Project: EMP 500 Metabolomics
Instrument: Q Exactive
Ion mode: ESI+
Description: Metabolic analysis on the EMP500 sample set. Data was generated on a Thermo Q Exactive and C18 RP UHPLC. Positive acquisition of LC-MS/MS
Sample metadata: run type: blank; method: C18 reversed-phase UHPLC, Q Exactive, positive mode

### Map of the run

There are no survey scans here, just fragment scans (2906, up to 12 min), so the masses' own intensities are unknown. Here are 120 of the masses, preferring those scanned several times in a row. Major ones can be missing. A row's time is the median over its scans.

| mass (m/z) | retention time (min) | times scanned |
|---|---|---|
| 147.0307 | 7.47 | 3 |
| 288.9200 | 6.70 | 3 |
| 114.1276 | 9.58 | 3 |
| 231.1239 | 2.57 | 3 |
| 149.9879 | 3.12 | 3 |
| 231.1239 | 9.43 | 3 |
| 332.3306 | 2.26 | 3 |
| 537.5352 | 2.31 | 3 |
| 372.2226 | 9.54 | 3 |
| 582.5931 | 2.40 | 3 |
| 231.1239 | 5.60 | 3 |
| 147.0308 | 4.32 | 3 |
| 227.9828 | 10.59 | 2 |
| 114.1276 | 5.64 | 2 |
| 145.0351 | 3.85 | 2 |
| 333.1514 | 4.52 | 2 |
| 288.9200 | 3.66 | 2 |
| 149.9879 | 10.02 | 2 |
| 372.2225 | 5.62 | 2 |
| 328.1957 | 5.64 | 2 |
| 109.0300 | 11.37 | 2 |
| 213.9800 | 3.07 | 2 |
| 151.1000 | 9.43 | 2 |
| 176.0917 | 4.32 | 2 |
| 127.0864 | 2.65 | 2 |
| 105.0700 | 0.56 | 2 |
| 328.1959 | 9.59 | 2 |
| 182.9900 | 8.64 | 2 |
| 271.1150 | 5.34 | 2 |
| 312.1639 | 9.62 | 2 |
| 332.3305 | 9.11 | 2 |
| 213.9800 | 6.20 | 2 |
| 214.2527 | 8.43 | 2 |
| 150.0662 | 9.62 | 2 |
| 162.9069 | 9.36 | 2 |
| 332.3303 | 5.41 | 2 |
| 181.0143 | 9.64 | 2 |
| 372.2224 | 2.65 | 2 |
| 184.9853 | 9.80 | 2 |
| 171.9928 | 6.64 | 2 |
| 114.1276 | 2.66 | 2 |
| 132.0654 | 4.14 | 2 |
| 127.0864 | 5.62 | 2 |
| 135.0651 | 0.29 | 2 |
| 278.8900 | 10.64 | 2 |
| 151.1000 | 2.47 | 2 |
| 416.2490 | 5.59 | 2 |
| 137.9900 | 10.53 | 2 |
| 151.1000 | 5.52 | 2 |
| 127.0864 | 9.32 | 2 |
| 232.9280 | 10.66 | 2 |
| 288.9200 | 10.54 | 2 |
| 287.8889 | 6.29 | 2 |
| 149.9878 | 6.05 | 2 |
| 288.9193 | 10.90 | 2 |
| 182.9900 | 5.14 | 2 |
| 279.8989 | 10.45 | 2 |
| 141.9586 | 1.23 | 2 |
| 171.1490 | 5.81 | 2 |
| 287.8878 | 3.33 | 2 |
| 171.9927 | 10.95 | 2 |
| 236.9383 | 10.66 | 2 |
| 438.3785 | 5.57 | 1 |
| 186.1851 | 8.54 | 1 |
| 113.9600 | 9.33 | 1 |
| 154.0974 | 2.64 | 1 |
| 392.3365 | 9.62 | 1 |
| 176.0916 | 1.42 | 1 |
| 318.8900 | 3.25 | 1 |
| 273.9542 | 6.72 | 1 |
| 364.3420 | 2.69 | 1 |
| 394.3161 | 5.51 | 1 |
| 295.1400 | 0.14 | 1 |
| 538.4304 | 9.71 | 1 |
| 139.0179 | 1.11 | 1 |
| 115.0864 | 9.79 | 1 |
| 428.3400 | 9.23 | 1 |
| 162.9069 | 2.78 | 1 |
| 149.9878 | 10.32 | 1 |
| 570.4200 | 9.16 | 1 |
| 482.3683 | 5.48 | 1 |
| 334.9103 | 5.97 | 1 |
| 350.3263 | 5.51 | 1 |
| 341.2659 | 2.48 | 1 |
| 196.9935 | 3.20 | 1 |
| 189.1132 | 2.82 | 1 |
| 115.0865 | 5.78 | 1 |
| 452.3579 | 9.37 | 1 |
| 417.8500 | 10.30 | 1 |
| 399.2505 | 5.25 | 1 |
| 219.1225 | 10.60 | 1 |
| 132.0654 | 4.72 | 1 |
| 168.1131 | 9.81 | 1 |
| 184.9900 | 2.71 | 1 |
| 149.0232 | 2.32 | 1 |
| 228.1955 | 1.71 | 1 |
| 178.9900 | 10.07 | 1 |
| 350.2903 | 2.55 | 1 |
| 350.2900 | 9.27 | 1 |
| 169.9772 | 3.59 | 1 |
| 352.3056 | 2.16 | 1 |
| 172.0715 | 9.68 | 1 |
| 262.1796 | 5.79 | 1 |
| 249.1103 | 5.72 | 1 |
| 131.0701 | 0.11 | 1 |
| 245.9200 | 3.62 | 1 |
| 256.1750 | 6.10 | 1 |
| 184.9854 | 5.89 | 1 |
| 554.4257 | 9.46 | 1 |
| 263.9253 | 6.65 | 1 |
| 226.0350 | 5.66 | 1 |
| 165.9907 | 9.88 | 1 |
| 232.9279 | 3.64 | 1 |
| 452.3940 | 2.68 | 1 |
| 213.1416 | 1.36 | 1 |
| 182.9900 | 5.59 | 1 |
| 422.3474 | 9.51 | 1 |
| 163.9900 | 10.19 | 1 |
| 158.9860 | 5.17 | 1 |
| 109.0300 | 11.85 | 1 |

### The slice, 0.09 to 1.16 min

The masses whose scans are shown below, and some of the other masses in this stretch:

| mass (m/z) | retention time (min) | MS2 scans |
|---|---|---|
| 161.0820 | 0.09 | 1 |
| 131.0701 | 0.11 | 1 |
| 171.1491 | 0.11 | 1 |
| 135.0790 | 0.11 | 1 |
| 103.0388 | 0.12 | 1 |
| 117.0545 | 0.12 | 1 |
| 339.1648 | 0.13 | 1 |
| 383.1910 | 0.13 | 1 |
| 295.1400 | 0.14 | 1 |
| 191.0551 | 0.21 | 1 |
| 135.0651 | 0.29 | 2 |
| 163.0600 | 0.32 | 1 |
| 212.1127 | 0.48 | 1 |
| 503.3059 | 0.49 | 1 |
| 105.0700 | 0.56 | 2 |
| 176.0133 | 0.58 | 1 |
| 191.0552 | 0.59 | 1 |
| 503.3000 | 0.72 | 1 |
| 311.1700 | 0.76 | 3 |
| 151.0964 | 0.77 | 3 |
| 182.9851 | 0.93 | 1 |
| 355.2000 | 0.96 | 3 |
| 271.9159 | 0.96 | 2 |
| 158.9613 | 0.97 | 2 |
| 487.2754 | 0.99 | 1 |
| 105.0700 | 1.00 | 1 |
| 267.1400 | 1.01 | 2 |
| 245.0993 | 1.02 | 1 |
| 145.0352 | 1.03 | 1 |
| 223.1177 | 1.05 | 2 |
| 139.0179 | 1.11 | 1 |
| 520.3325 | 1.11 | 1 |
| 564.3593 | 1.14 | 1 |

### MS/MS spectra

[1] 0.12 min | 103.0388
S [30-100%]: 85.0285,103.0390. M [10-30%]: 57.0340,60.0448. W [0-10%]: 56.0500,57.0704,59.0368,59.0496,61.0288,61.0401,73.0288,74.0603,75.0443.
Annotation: C4H7O3+; most likely C4H6O3 as [M+H]+. No structure assigned.
Annotated peaks:
  103.0390 C4H7O3+ precursor
  85.0285 C4H5O2+ (loss of H2O)
  75.0443 C3H7O2+ (loss of CO)
  73.0288 C3H5O2+ (loss of CH2O)
  61.0288 C2H5O2+ (loss of C2H2O)
  59.0496 C3H7O+ (loss of CO2)
  57.0340 C3H5O+ (loss of CH2O2)

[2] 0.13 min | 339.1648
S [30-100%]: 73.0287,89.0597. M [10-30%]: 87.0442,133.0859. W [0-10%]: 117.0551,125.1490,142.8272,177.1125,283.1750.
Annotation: C14H27O9+; most likely C14H26O9 as [M+H]+. No structure assigned.
Possible structures for C14H26O9 [M+H]+ (probability):
  O=C(O)CCOCCOCCOCCOCCOCCC(=O)O, p=43%
  O=COCCOCCOCCOCCOCCOCCOC=O (in silico), p=5%
  none of these, p=52%
Annotated peaks:
  177.1125 C8H17O4+ (loss of C6H10O5)
  89.0597 C4H9O2+
  87.0442 C4H7O2+
  73.0287 C3H5O2+

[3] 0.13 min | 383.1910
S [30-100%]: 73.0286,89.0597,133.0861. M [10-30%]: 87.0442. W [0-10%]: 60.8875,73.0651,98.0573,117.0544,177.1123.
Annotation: Tentative composition C16H31O10+.
Possible structures for C16H30O10 [M+H]+ (probability):
  O=C(O)CCOCCOCCOCCOCCOCCOCCC(=O)O, p=11%
  O=COCCOCCOCCOCCOCCOCCOCCOC=O (in silico), p=5%
  none of these, p=84%
Annotated peaks:
  89.0597 C4H9O2+
  87.0442 C4H7O2+
  73.0286 C3H5O2+

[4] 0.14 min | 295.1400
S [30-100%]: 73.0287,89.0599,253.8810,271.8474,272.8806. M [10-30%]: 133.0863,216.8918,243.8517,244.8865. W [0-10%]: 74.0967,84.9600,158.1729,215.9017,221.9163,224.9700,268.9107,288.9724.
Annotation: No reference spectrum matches. Formula: undetermined. By mass alone: 89.0599 C4H9O2+, 74.0967 C4H12N+, 73.0287 C3H5O2+. Commonly read as 89.0599 (polyethylene glycol unit), though other structures fit.

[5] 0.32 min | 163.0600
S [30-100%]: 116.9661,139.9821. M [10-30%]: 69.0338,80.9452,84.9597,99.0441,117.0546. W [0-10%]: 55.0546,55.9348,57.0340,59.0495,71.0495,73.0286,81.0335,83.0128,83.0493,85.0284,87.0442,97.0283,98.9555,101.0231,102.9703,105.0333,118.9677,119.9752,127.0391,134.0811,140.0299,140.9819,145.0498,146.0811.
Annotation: Composition C6H11O5+; not identified further. Some main peaks are unassigned, so the spectrum may be mixed.

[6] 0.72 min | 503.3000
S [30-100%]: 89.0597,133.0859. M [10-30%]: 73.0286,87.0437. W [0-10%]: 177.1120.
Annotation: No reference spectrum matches. Tentative formulas, best first: C29H43O7+, score 0.55. If right, neutral C29H42O7, [M+H]+. Under C29H43O7+: assigned ions: 87.0437 C4H7O2+, 73.0286 C3H5O2+.

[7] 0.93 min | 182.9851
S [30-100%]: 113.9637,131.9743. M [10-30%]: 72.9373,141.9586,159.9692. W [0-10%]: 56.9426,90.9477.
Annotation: Reads as inorganic or metal-containing ion.

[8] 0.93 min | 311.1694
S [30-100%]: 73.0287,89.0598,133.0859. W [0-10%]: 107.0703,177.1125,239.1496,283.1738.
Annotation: Likely O=COCCOCCOCCOCCOCCOCCO (C13H26O8, [M+H]+). Likely class: Carboxylic acids and derivatives.
Possible structures for C13H26O8 [M+H]+ (probability):
  O=COCCOCCOCCOCCOCCOCCO, p=71%
  O=C(O)CCOCCOCCOCCOCCOCCO, p=3%
  none of these, p=26%
Annotated peaks:
  239.1496 C10H23O6+ (loss of C3H4O2)
  177.1125 C8H17O4+ (*CCOCCOCCOCCO)
  89.0598 C4H9O2+ (*CCOCCO)
  73.0287 C3H5O2+

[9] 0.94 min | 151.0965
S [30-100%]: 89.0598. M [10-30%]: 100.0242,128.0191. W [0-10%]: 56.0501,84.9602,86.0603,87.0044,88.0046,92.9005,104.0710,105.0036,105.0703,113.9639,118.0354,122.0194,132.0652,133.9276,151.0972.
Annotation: Tentatively Triethylene glycol, OCCOCCOCCO or a related isomer (C6H14O4, [M+H]+). Likely class: Organooxygen compounds.
Possible structures for C6H14O4 [M+H]+ (probability):
  Triethylene glycol, OCCOCCOCCO, p=48%
  none of these, p=52%
Annotated peaks:
  151.0972 C6H15O4+ precursor
  89.0598 C4H9O2+ (loss of C2H6O2)

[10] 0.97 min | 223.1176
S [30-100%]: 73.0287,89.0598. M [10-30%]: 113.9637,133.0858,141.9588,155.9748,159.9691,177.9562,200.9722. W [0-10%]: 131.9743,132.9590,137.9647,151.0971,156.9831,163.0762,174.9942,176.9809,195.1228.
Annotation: Likely 2-[2-[2-(2-hydroxyethoxy)ethoxy]ethoxy]ethyl formate, O=COCCOCCOCCOCCO (C9H18O6, [M+H]+). Likely class: Carboxylic acids and derivatives.
Possible structures for C9H18O6 [M+H]+ (probability):
  2-[2-[2-(2-hydroxyethoxy)ethoxy]ethoxy]ethyl formate, O=COCCOCCOCCOCCO, p=77%
  none of these, p=23%
Annotated peaks:
  195.1228 C8H19O5+ (loss of CO)
  151.0971 C6H15O4+ (loss of C3H4O2)
  89.0598 C4H9O2+ (*CCOCCO)
  73.0287 C3H5O2+ (loss of C6H14O4)

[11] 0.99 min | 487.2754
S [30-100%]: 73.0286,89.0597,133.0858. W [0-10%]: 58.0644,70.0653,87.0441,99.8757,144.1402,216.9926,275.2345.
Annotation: Tentative composition C21H43O12+.
Possible structures for C21H42O12 [M+H]+ (probability):
  O=COCCOCCOCCOCCOCCOCCOCCOCCOCCOCCO (in silico), p=14%
  none of these, p=86%
Annotated peaks:
  89.0597 C4H9O2+
  87.0441 C4H7O2+
  73.0286 C3H5O2+

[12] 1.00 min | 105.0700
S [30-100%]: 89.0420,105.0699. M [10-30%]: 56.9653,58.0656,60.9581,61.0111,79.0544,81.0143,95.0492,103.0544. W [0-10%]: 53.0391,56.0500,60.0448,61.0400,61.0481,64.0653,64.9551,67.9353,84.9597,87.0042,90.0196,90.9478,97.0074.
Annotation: Composition C8H9+; not identified further. May be an in-source fragment.

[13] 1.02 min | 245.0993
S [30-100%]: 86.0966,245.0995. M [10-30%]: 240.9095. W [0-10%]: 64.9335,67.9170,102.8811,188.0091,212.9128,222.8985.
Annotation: Reads as inorganic or metal-containing ion. A better scan would help confirm this.

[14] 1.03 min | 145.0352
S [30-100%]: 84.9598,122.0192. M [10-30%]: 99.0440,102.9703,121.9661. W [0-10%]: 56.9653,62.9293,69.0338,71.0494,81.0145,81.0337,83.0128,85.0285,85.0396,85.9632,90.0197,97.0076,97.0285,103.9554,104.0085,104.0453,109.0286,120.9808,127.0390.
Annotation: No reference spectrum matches. Formula: undetermined. By mass alone: 99.0440 C5H7O2+, 97.0285 C5H5O2+, 85.0285 C4H5O2+.

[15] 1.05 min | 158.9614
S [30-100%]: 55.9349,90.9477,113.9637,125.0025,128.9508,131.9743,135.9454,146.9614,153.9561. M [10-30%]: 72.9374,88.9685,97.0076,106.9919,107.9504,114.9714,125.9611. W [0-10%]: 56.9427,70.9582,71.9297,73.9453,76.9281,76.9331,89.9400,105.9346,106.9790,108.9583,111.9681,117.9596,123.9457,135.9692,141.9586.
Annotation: Reads as salt cluster ion.

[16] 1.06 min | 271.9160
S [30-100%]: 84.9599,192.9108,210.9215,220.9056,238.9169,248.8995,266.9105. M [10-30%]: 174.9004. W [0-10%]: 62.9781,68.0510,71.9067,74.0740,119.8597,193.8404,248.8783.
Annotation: Reads as inorganic or metal-containing ion.

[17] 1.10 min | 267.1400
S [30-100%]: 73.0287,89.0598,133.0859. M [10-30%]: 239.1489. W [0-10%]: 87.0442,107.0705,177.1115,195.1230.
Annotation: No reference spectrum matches. Formula: undetermined. By mass alone: 89.0598 C4H9O2+, 73.0287 C3H5O2+. Commonly read as 89.0598 (polyethylene glycol unit), though other structures fit.

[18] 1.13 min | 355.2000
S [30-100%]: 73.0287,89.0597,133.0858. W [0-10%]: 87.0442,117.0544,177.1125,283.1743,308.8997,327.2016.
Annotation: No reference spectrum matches. Tentative formulas, best first: C17H33NaO4P+, score 0.28. By mass alone: 89.0597 C4H9O2+, 73.0287 C3H5O2+. Commonly read as 89.0597 (polyethylene glycol unit), though other structures fit.

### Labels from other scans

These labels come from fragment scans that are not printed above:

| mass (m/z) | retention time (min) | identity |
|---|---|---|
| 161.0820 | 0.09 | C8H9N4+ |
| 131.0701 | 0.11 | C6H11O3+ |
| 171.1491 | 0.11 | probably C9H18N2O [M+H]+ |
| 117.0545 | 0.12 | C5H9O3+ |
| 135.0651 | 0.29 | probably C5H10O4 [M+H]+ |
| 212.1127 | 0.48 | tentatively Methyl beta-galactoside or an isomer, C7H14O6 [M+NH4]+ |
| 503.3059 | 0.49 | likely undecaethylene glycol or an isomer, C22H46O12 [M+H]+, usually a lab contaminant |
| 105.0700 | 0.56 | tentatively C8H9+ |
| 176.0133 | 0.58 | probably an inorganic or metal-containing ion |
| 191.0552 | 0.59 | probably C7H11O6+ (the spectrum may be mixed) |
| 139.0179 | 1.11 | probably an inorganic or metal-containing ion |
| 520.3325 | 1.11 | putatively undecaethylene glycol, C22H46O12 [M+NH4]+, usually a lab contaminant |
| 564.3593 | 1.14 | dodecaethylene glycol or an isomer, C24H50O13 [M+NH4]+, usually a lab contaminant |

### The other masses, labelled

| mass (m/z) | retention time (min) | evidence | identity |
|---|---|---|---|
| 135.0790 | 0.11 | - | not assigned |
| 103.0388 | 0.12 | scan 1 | probably C4H6O3 [M+H]+ |
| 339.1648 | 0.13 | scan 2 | probably C14H26O9 [M+H]+ |
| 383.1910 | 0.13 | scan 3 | tentatively C16H31O10+ |
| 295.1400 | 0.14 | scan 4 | not assigned |
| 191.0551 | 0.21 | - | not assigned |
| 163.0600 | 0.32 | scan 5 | probably C6H11O5+ (the spectrum may be mixed) |
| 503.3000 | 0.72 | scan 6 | not assigned |
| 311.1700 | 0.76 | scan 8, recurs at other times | likely O=COCCOCCOCCOCCOCCOCCO, C13H26O8 [M+H]+, usually a lab contaminant (perhaps background, or a peak's tail) |
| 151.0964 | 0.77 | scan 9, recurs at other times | tentatively Triethylene glycol or an isomer, C6H14O4 [M+H]+, usually a lab contaminant (perhaps background, or a peak's tail) |
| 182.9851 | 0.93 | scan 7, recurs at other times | probably an inorganic or metal-containing ion (perhaps background, or a peak's tail) |
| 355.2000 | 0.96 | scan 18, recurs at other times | not assigned (perhaps background, or a peak's tail) |
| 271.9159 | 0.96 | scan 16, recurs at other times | probably an inorganic or metal-containing ion (perhaps background, or a peak's tail) |
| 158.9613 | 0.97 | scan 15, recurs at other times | probably a salt cluster ion (perhaps background, or a peak's tail) |
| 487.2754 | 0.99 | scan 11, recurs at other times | tentatively C21H43O12+ (perhaps background, or a peak's tail) |
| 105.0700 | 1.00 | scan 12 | probably C8H9+ |
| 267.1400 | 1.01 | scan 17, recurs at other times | not assigned (perhaps background, or a peak's tail) |
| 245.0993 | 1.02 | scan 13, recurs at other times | probably an inorganic or metal-containing ion (perhaps background, or a peak's tail) |
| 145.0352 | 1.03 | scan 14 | not assigned |
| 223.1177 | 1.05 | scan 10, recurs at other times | likely 2-[2-[2-(2-hydroxyethoxy)ethoxy]ethoxy]ethyl formate, C9H18O6 [M+H]+, usually a lab contaminant (perhaps background, or a peak's tail) |